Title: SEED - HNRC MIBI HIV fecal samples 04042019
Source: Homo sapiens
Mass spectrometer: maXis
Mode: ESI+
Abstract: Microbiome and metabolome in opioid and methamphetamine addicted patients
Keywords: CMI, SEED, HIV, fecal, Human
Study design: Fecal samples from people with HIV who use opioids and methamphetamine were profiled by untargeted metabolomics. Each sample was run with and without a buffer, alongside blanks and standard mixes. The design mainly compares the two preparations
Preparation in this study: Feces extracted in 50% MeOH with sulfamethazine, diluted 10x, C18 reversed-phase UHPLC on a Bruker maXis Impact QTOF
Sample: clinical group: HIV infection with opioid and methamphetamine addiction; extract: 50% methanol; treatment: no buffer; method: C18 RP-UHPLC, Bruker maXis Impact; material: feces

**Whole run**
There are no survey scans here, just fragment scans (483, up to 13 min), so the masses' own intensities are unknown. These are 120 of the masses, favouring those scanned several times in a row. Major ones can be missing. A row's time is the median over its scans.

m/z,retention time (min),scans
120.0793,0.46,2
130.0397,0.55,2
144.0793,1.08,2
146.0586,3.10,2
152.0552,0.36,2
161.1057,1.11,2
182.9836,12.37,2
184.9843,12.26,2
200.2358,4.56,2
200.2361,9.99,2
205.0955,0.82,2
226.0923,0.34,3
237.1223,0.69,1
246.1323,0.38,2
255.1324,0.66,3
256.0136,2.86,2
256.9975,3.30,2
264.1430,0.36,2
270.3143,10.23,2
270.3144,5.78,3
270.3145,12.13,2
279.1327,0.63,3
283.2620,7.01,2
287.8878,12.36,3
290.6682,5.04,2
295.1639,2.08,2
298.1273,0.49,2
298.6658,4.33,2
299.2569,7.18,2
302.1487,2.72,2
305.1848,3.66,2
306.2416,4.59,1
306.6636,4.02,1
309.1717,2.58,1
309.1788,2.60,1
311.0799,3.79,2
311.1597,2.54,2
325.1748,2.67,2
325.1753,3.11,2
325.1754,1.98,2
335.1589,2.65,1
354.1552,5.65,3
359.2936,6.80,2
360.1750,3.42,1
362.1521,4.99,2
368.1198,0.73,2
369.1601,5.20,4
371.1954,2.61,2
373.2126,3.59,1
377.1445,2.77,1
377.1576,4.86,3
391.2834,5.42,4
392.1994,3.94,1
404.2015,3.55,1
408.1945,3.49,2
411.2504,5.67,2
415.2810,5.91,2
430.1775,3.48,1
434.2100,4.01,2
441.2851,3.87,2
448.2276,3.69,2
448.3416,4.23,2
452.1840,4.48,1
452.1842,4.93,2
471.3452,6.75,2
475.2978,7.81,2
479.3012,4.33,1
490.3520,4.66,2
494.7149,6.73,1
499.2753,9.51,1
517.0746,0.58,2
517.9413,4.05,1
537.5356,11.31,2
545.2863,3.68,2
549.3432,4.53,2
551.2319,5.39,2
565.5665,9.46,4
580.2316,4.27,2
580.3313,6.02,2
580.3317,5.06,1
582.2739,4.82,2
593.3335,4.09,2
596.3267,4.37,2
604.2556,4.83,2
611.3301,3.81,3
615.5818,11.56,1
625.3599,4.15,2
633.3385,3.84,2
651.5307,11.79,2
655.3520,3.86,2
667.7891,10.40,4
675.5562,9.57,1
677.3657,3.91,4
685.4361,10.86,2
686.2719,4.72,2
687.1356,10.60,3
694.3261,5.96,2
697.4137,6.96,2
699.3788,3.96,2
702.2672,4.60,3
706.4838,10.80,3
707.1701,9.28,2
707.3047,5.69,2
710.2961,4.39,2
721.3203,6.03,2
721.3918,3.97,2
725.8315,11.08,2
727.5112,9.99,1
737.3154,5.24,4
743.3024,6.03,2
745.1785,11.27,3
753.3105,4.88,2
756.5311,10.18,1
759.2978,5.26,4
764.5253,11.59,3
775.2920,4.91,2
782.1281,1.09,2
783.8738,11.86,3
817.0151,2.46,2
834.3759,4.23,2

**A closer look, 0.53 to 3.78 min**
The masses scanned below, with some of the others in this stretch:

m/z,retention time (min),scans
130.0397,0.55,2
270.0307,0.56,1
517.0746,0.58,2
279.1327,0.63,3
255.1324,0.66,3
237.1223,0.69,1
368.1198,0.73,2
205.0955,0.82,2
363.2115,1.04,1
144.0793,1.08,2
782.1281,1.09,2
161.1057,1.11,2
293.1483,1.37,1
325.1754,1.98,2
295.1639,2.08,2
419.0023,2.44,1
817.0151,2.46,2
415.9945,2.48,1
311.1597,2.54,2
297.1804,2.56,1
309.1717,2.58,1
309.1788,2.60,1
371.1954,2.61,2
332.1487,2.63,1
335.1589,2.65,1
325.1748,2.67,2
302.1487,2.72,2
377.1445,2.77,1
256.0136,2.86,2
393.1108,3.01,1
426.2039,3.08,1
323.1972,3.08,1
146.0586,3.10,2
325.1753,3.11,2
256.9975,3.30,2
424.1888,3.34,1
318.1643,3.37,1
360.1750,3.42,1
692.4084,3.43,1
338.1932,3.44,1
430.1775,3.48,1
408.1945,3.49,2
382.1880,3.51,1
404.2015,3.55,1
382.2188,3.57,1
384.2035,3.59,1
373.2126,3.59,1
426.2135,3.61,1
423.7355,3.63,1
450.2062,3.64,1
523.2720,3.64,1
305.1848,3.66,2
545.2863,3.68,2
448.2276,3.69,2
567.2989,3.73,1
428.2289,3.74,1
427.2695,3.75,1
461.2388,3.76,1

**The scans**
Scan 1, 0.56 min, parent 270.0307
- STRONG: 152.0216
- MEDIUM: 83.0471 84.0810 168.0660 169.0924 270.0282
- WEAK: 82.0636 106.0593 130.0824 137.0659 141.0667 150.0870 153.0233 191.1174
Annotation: Likely Emtricitabine, Nc1nc(=O)n(C2CSC(CO)O2)cc1F (C8H10FN3O3S, [M+Na]+).
Fragment ions:
- 84.0810: C5H10N+
- 137.0659: C5H10N2NaO+
- 270.0282: C8H10FN3NaO3S+ precursor
Candidates for C8H10FN3O3S [M+Na]+, with the chance of each:
- Emtricitabine, Nc1nc(=O)n(C2CSC(CO)O2)cc1F: 82%
- other: 18%

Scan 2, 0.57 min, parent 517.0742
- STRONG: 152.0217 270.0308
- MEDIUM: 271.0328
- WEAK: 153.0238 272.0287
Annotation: Appears at about the same time as scan 1, and together they fit one molecule, C8H10FN3O3S, as [M+Na]+ there and [2M+Na]+ here. So this ion is probably C16H20F2N6NaO6S2+.

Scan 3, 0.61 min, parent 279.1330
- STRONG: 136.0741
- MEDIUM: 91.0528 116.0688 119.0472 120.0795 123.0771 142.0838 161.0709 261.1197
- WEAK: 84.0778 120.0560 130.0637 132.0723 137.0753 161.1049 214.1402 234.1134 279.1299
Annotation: [M+H]+ of C14H18N2O4; a weak lead is tyrosyl-proline, NC(Cc1ccc(O)cc1)C(=O)N1CCCC1C(=O)O or something close to it.
Fragment ions:
- 91.0528: C7H7+
- 116.0688: C5H10NO2+
- 119.0472: C8H7O+
- 120.0795: C8H10N+
- 130.0637: C9H8N+
- 136.0741: C8H10NO+
- 142.0838: C7H12NO2+
- 161.0709: C9H9N2O+
- 161.1049: C10H13N2+
- 261.1197: C14H17N2O3+ (loss of H2O)
- 279.1299: C14H19N2O4+ precursor

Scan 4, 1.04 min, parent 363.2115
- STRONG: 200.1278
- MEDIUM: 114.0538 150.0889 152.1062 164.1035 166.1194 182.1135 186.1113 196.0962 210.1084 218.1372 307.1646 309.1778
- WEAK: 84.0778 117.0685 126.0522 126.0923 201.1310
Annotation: Best ion formula, uncertain: C16H31N2O7+.
Fragment ions:
- 114.0538: C5H8NO2+
- 117.0685: C9H9+
- 126.0522: C6H8NO2+
- 150.0889: C9H12NO+
- 152.1062: C9H14NO+
- 166.1194: C10H16NO+
- 186.1113: C9H16NO3+
- 196.0962: C10H14NO3+
- 200.1278: C10H18NO3+
- 218.1372: C10H20NO4+
- 309.1778: C16H25N2O4+ (loss of 3 H2O)
Candidates for C16H30N2O7 [M+H]+, with the chance of each:
- CC(C)C(NC(=O)C(NCC1(O)OCCC(O)C1O)C(C)C)C(=O)O (in silico): 17%
- other: 83%

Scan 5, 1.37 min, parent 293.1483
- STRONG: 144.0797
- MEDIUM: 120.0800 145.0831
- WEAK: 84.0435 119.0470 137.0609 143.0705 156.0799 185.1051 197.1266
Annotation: Best ion formula, uncertain: C15H21N2O4+.
Fragment ions:
- 84.0435: C4H6NO+
- 119.0470: C8H7O+
- 120.0800: C8H10N+
- 143.0705: C7H11O3+
- 144.0797: C10H10N+
- 156.0799: C11H10N+
- 185.1051: C12H13N2+
- 197.1266: C10H17N2O2+ (loss of C5H4O2)
Candidates for C15H20N2O4 [M+H]+, with the chance of each:
- NCCc1cn(C2OC(CO)C(O)C2O)c2ccccc12 (in silico): 15%
- other: 85%

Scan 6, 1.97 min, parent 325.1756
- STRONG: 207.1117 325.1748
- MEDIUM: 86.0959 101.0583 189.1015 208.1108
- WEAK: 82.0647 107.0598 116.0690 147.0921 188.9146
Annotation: Best ion formula, uncertain: C16H25N2O5+. This scan alone may not settle the call.
Fragment ions:
- 82.0647: C5H8N+
- 86.0959: C5H12N+
- 101.0583: C5H9O2+
- 107.0598: C6H7N2+
- 116.0690: C5H10NO2+
- 189.1015: C11H13N2O+
- 207.1117: C11H15N2O2+
- 208.1108: C15H14N+
- 325.1748: C16H25N2O5+ precursor

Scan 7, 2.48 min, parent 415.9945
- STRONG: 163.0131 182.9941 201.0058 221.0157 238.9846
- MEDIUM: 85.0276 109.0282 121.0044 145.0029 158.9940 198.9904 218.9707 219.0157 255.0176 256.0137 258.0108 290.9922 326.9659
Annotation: Reads as metal adduct ion.

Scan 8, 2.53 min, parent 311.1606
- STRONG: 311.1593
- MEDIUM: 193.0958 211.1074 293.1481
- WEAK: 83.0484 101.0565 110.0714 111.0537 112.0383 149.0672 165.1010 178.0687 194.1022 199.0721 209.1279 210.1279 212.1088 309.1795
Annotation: Best ion formula, uncertain: C15H23N2O5+.
Fragment ions:
- 83.0484: C5H7O+
- 111.0537: C5H7N2O+
- 112.0383: C5H6NO2+
- 165.1010: C9H13N2O+
- 178.0687: C6H12NO5+
- 193.0958: C10H13N2O2+
- 194.1022: C7H16NO5+
- 199.0721: C13H11O2+
- 209.1279: C11H17N2O2+
- 211.1074: C10H15N2O3+
- 293.1481: C15H21N2O4+ (loss of H2O)
- 311.1593: C15H23N2O5+ precursor

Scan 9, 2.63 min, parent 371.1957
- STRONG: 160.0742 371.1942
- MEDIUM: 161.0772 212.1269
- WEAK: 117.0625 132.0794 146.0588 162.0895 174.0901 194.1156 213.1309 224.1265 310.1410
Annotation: C21H27N2O4+; most likely C21H26N2O4 as [M+H]+. No structure assigned.
Fragment ions:
- 160.0742: C10H10NO+
- 212.1269: C11H18NO3+
- 371.1942: C21H27N2O4+ precursor
Candidates for C21H26N2O4 [M+H]+, with the chance of each:
- COC(=O)C1C(O)CCC2CN3CCc4c([nH]c5ccc(O)cc45)C3CC21: 6%
- COC(=O)C1C(O)CCC2CN3CCc4c(n(O)c5ccccc45)C3CC21: 4%
- other: 90%

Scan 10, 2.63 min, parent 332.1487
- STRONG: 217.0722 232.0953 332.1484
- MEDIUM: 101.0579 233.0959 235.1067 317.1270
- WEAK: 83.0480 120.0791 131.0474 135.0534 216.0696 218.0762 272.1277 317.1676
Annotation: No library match. No confident formula.

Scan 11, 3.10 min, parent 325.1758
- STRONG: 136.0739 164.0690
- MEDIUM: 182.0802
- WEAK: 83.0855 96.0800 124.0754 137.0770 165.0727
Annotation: Best ion formula, uncertain: C19H26NaO3+. Another ion of the same compound would help confirm this. Some main peaks are unassigned, so the spectrum may be mixed.

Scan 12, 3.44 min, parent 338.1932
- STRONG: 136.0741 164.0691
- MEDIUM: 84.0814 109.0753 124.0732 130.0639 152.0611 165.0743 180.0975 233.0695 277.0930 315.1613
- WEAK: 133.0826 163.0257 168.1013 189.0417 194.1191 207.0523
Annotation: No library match. No confident formula. Small ions: 109.0753 C6H9N2+, 84.0814 C5H10N+.

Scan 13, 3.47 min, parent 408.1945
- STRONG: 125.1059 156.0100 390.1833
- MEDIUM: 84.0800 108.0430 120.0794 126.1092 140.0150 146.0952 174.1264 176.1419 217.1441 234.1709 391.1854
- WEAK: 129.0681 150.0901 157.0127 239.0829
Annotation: Tentatively CC(C)(O)CN(CC(O)C(N)Cc1ccccc1)S(=O)(=O)c1ccc(N)cc1 (C20H29N3O4S, [M+H]+). Likely class: Benzene and substituted derivatives.
Fragment ions:
- 84.0800: C5H10N+
- 108.0430: C6H6NO+
- 120.0794: C8H10N+
- 125.1059: C7H13N2+
- 129.0681: C10H9+
- 140.0150: C6H6NOS+
- 146.0952: C10H12N+
- 150.0901: C9H12NO+
- 156.0100: C6H6NO2S+
- 174.1264: C12H16N+
- 176.1419: C12H18N+
- 239.0829: C11H15N2O2S+
- 390.1833: C20H28N3O3S+ (loss of H2O)
Candidates for C20H29N3O4S [M+H]+, with the chance of each:
- CC(C)(O)CN(CC(O)C(N)Cc1ccccc1)S(=O)(=O)c1ccc(N)cc1: 54%
- other: 46%

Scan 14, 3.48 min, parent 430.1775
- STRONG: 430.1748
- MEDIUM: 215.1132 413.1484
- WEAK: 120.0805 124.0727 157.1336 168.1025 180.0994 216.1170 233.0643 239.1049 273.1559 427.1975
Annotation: Appears at about the same time as scan 13, and the two masses fit one molecule, C20H29N3O4S, as [M+H]+ there and [M+Na]+ here. Tentatively CC(C)(O)CN(CC(O)C(N)Cc1ccccc1)S(=O)(=O)c1ccc(N)cc1 (C20H29N3O4S, [M+Na]+). Likely class: Benzene and substituted derivatives. Another ion of the same compound would help confirm this.
Fragment ions:
- 120.0805: C8H10N+
- 157.1336: C8H17N2O+
- 215.1132: C11H16N2NaO+
- 413.1484: C20H26N2NaO4S+ (loss of NH3)
- 430.1748: C20H29N3NaO4S+ precursor

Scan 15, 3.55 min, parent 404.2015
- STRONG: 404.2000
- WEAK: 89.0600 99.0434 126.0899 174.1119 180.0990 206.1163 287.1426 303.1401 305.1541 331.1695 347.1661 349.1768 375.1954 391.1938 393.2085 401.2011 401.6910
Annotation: Best ion formula, uncertain: C20H31NNaO6+. Another ion of the same compound would help confirm this.
Fragment ions:
- 89.0600: C4H9O2+
- 99.0434: C5H7O2+
- 126.0899: C7H12NO+
- 174.1119: C8H16NO3+
- 206.1163: C12H16NO2+
- 287.1426: C12H24NaO6+
- 404.2000: C20H31NNaO6+ precursor

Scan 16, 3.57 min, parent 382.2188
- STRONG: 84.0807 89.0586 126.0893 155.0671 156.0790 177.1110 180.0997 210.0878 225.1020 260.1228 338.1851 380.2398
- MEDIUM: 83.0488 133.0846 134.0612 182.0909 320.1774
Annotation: Best ion formula, uncertain: C20H32NO6+. This scan alone may not settle the call.
Fragment ions:
- 83.0488: C5H7O+
- 84.0807: C5H10N+
- 89.0586: C4H9O2+
- 126.0893: C7H12NO+
- 133.0846: C6H13O3+
- 155.0671: C8H11O3+
- 156.0790: C11H10N+
- 177.1110: C8H17O4+
- 180.0997: C10H14NO2+
- 210.0878: C14H12NO+

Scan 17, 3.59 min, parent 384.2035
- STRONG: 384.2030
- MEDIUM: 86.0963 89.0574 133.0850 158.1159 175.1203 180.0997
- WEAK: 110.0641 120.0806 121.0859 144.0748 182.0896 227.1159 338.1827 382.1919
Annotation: Tentatively Prenoxdiazine, c1ccc(C(Cc2noc(CCN3CCCCC3)n2)c2ccccc2)cc1 (C23H27N3O, [M+Na]+). This scan alone may not settle the call.
Fragment ions:
- 86.0963: C5H12N+
- 120.0806: C8H10N+
- 227.1159: C14H15N2O+
- 384.2030: C23H27N3NaO+ precursor
Candidates for C23H27N3O [M+Na]+, with the chance of each:
- Prenoxdiazine, c1ccc(C(Cc2noc(CCN3CCCCC3)n2)c2ccccc2)cc1: 58%
- other: 42%

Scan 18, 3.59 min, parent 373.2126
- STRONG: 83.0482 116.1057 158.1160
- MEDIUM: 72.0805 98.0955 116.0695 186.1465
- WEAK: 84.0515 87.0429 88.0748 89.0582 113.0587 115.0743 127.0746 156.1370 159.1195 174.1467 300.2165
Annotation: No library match. Candidate ion formulas, none certain: C18H33N2O4S+ 0.11. Small ions: 116.0695 C5H10NO2+, 98.0955 C6H12N+, 87.0429 C4H7O2+, 72.0805 C4H10N+.

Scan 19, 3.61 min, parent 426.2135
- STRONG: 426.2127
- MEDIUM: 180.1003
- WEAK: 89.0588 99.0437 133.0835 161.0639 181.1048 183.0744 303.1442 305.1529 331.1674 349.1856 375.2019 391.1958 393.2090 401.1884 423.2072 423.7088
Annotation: Best ion formula, uncertain: C22H28N5O4+. This scan alone may not settle the call.
Fragment ions:
- 99.0437: C5H7O2+
- 161.0639: C4H9N4O3+
- 180.1003: C10H14NO2+
- 183.0744: C8H11N2O3+
- 426.2127: C22H28N5O4+ precursor

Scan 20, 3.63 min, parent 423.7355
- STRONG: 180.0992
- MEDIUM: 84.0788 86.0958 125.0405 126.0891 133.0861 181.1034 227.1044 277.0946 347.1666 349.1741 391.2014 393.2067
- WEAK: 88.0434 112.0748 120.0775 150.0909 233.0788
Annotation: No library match. No confident formula. Small ions: 86.0958 C5H12N+, 84.0788 C5H10N+. Commonly read as 84.0788 (lysine or pipecolate immonium), though other structures fit.

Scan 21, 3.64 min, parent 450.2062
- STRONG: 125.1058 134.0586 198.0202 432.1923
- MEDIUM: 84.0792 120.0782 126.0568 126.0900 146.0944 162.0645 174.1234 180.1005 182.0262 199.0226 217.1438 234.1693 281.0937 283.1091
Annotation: C22H32N3O5S+; most likely C22H31N3O5S as [M+H]+. No structure assigned. This scan alone may not settle the call.
Fragment ions:
- 84.0792: C5H10N+
- 120.0782: C8H10N+
- 125.1058: C7H13N2+
- 126.0900: C7H12NO+
- 134.0586: C8H8NO+
- 146.0944: C10H12N+
- 162.0645: C8H8N3O+
- 180.1005: C10H14NO2+
- 182.0262: C8H8NO2S+
- 198.0202: C8H8NO3S+
- 234.1693: C11H24NO4+
- 281.0937: C13H17N2O3S+
- 432.1923: C22H30N3O4S+ (loss of H2O)
Candidates for C22H31N3O5S [M+H]+, with the chance of each:
- CC(=O)Nc1ccc(S(=O)(=O)N(CC(O)C(N)Cc2ccccc2)CC(C)(C)O)cc1 (in silico): 10%
- CC(=O)Nc1ccc(S(=O)(=O)N(CC(C)CO)CC(O)C(N)Cc2ccccc2)cc1 (in silico): 3%
- other: 87%

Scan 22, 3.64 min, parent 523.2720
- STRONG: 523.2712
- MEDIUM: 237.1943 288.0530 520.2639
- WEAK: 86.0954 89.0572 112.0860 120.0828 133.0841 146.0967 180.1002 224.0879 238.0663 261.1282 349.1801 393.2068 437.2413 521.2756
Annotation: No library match. No confident formula. Small ions: 89.0572 C4H9O2+, 86.0954 C5H12N+. Commonly read as 89.0572 (polyethylene glycol unit), 86.0954 (leucine or isoleucine immonium), though other structures fit.

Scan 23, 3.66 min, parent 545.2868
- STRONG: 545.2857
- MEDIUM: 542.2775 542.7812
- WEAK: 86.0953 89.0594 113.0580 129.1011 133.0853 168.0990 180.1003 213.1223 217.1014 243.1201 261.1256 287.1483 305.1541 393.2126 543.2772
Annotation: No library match. No confident formula. Small ions: 89.0594 C4H9O2+, 86.0953 C5H12N+. Commonly read as 89.0594 (polyethylene glycol unit), though other structures fit.

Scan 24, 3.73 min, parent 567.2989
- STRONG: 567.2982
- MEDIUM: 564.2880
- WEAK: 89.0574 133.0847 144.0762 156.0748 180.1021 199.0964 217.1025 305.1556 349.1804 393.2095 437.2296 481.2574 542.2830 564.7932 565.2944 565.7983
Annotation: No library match. No confident formula. Small ions: 89.0574 C4H9O2+. Commonly read as 89.0574 (polyethylene glycol unit), though other structures fit.

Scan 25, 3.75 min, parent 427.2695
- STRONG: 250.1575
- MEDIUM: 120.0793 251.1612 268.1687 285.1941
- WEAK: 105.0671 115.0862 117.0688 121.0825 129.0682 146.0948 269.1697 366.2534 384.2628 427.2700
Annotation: Tentatively CC(C)C(NC(N)=O)C(=O)NC(Cc1ccccc1)CC(O)C(N)Cc1ccccc1 (C24H34N4O3, [M+H]+). Likely class: Carboxylic acids and derivatives. This scan alone may not settle the call.
Fragment ions:
- 115.0862: C5H11N2O+
- 117.0688: C9H9+
- 120.0793: C8H10N+
- 250.1575: C18H20N+
- 268.1687: C18H22NO+
- 285.1941: C18H25N2O+
- 427.2700: C24H35N4O3+ precursor
Candidates for C24H34N4O3 [M+H]+, with the chance of each:
- CC(C)C(NC(N)=O)C(=O)NC(Cc1ccccc1)CC(O)C(N)Cc1ccccc1: 68%
- other: 32%

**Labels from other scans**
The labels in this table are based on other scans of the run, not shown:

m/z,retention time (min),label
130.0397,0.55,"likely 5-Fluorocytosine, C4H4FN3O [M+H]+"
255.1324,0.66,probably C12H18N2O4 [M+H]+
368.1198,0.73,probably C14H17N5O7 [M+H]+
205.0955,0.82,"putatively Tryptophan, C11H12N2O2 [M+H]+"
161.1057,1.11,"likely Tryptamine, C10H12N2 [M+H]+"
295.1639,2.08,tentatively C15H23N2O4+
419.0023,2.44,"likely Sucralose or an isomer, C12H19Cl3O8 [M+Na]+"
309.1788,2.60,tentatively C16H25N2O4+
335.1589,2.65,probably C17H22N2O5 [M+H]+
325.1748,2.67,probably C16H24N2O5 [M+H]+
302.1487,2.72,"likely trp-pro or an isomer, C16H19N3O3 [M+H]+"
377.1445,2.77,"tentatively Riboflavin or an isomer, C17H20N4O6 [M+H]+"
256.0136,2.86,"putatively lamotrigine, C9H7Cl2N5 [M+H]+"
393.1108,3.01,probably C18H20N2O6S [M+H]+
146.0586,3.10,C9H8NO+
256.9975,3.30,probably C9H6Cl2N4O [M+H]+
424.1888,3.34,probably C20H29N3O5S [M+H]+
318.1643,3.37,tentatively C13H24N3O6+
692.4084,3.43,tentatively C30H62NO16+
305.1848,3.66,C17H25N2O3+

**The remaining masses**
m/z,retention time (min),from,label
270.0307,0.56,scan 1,"likely Emtricitabine, C8H10FN3O3S [M+Na]+"
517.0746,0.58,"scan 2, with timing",probably [2M+Na]+ of the molecule that gives 270.0307 (likely Emtricitabine)
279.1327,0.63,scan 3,"tentatively tyrosyl-proline or an isomer, C14H18N2O4 [M+H]+"
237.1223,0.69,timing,probably [M+H-H2O]+ of the molecule that gives 255.1324 (C12H18N2O4)
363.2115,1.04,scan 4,tentatively C16H31N2O7+
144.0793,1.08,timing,probably [M+H-NH3]+ of the molecule that gives 161.1057 (likely Tryptamine)
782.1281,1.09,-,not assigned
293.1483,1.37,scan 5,tentatively C15H21N2O4+
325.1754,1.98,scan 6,tentatively C16H25N2O5+
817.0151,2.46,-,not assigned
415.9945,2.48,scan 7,probably a metal adduct ion
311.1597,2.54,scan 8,tentatively C15H23N2O5+
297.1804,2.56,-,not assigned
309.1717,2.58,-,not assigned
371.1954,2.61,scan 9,probably C21H26N2O4 [M+H]+
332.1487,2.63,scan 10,not assigned
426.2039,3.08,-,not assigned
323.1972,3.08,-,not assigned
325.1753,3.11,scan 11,tentatively C19H26NaO3+ (the spectrum may be mixed)
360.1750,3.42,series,"likely a PEG-type polymer or detergent, one of a series 44.026 Da apart in neutral mass"
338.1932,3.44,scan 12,not assigned
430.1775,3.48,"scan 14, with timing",probably [M+Na]+ of the molecule that gives 408.1945 (C20H29N3O4S)
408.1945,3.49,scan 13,"tentatively CC(C)(O)CN(CC(O)C(N)Cc1ccccc1)S(=O)(=O)c1ccc(N)cc1, C20H29N3O4S [M+H]+"
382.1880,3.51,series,"likely a PEG-type polymer or detergent, one of a series 44.026 Da apart in neutral mass"
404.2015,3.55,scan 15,"tentatively C20H31NNaO6+, in a PEG-type series, so probably a contaminant"
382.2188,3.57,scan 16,tentatively C20H32NO6+
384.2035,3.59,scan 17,"tentatively Prenoxdiazine, C23H27N3O [M+Na]+"
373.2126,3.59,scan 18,not assigned
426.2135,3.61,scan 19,tentatively C22H28N5O4+
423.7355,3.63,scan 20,not assigned
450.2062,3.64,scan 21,probably C22H31N3O5S [M+H]+
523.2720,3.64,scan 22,not assigned
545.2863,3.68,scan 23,not assigned
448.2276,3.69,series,"likely a PEG-type polymer or detergent, one of a series 44.026 Da apart in neutral mass"
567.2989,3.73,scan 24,not assigned
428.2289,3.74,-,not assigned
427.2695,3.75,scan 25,"tentatively CC(C)C(NC(N)=O)C(=O)NC(Cc1ccccc1)CC(O)C(N)Cc1ccccc1, C24H34N4O3 [M+H]+"
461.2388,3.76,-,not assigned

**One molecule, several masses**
- At 0.56 min, 2 masses probably come from one molecule, likely Emtricitabine (C8H10FN3O3S): 270.0307 [M+Na]+ and 517.0746 [2M+Na]+.
- At 0.66 min, 2 masses probably come from one molecule, C12H18N2O4: 255.1324 [M+H]+ and 237.1223 [M+H-H2O]+.
- At 1.11 min, 2 masses probably come from one molecule, likely Tryptamine (C10H12N2): 161.1057 [M+H]+ and 144.0793 [M+H-NH3]+.
- At 3.49 min, 2 masses probably come from one molecule, tentatively CC(C)(O)CN(CC(O)C(N)Cc1ccccc1)S(=O)(=O)c1ccc(N)cc1 (C20H29N3O4S): 408.1945 [M+H]+ and 430.1775 [M+Na]+.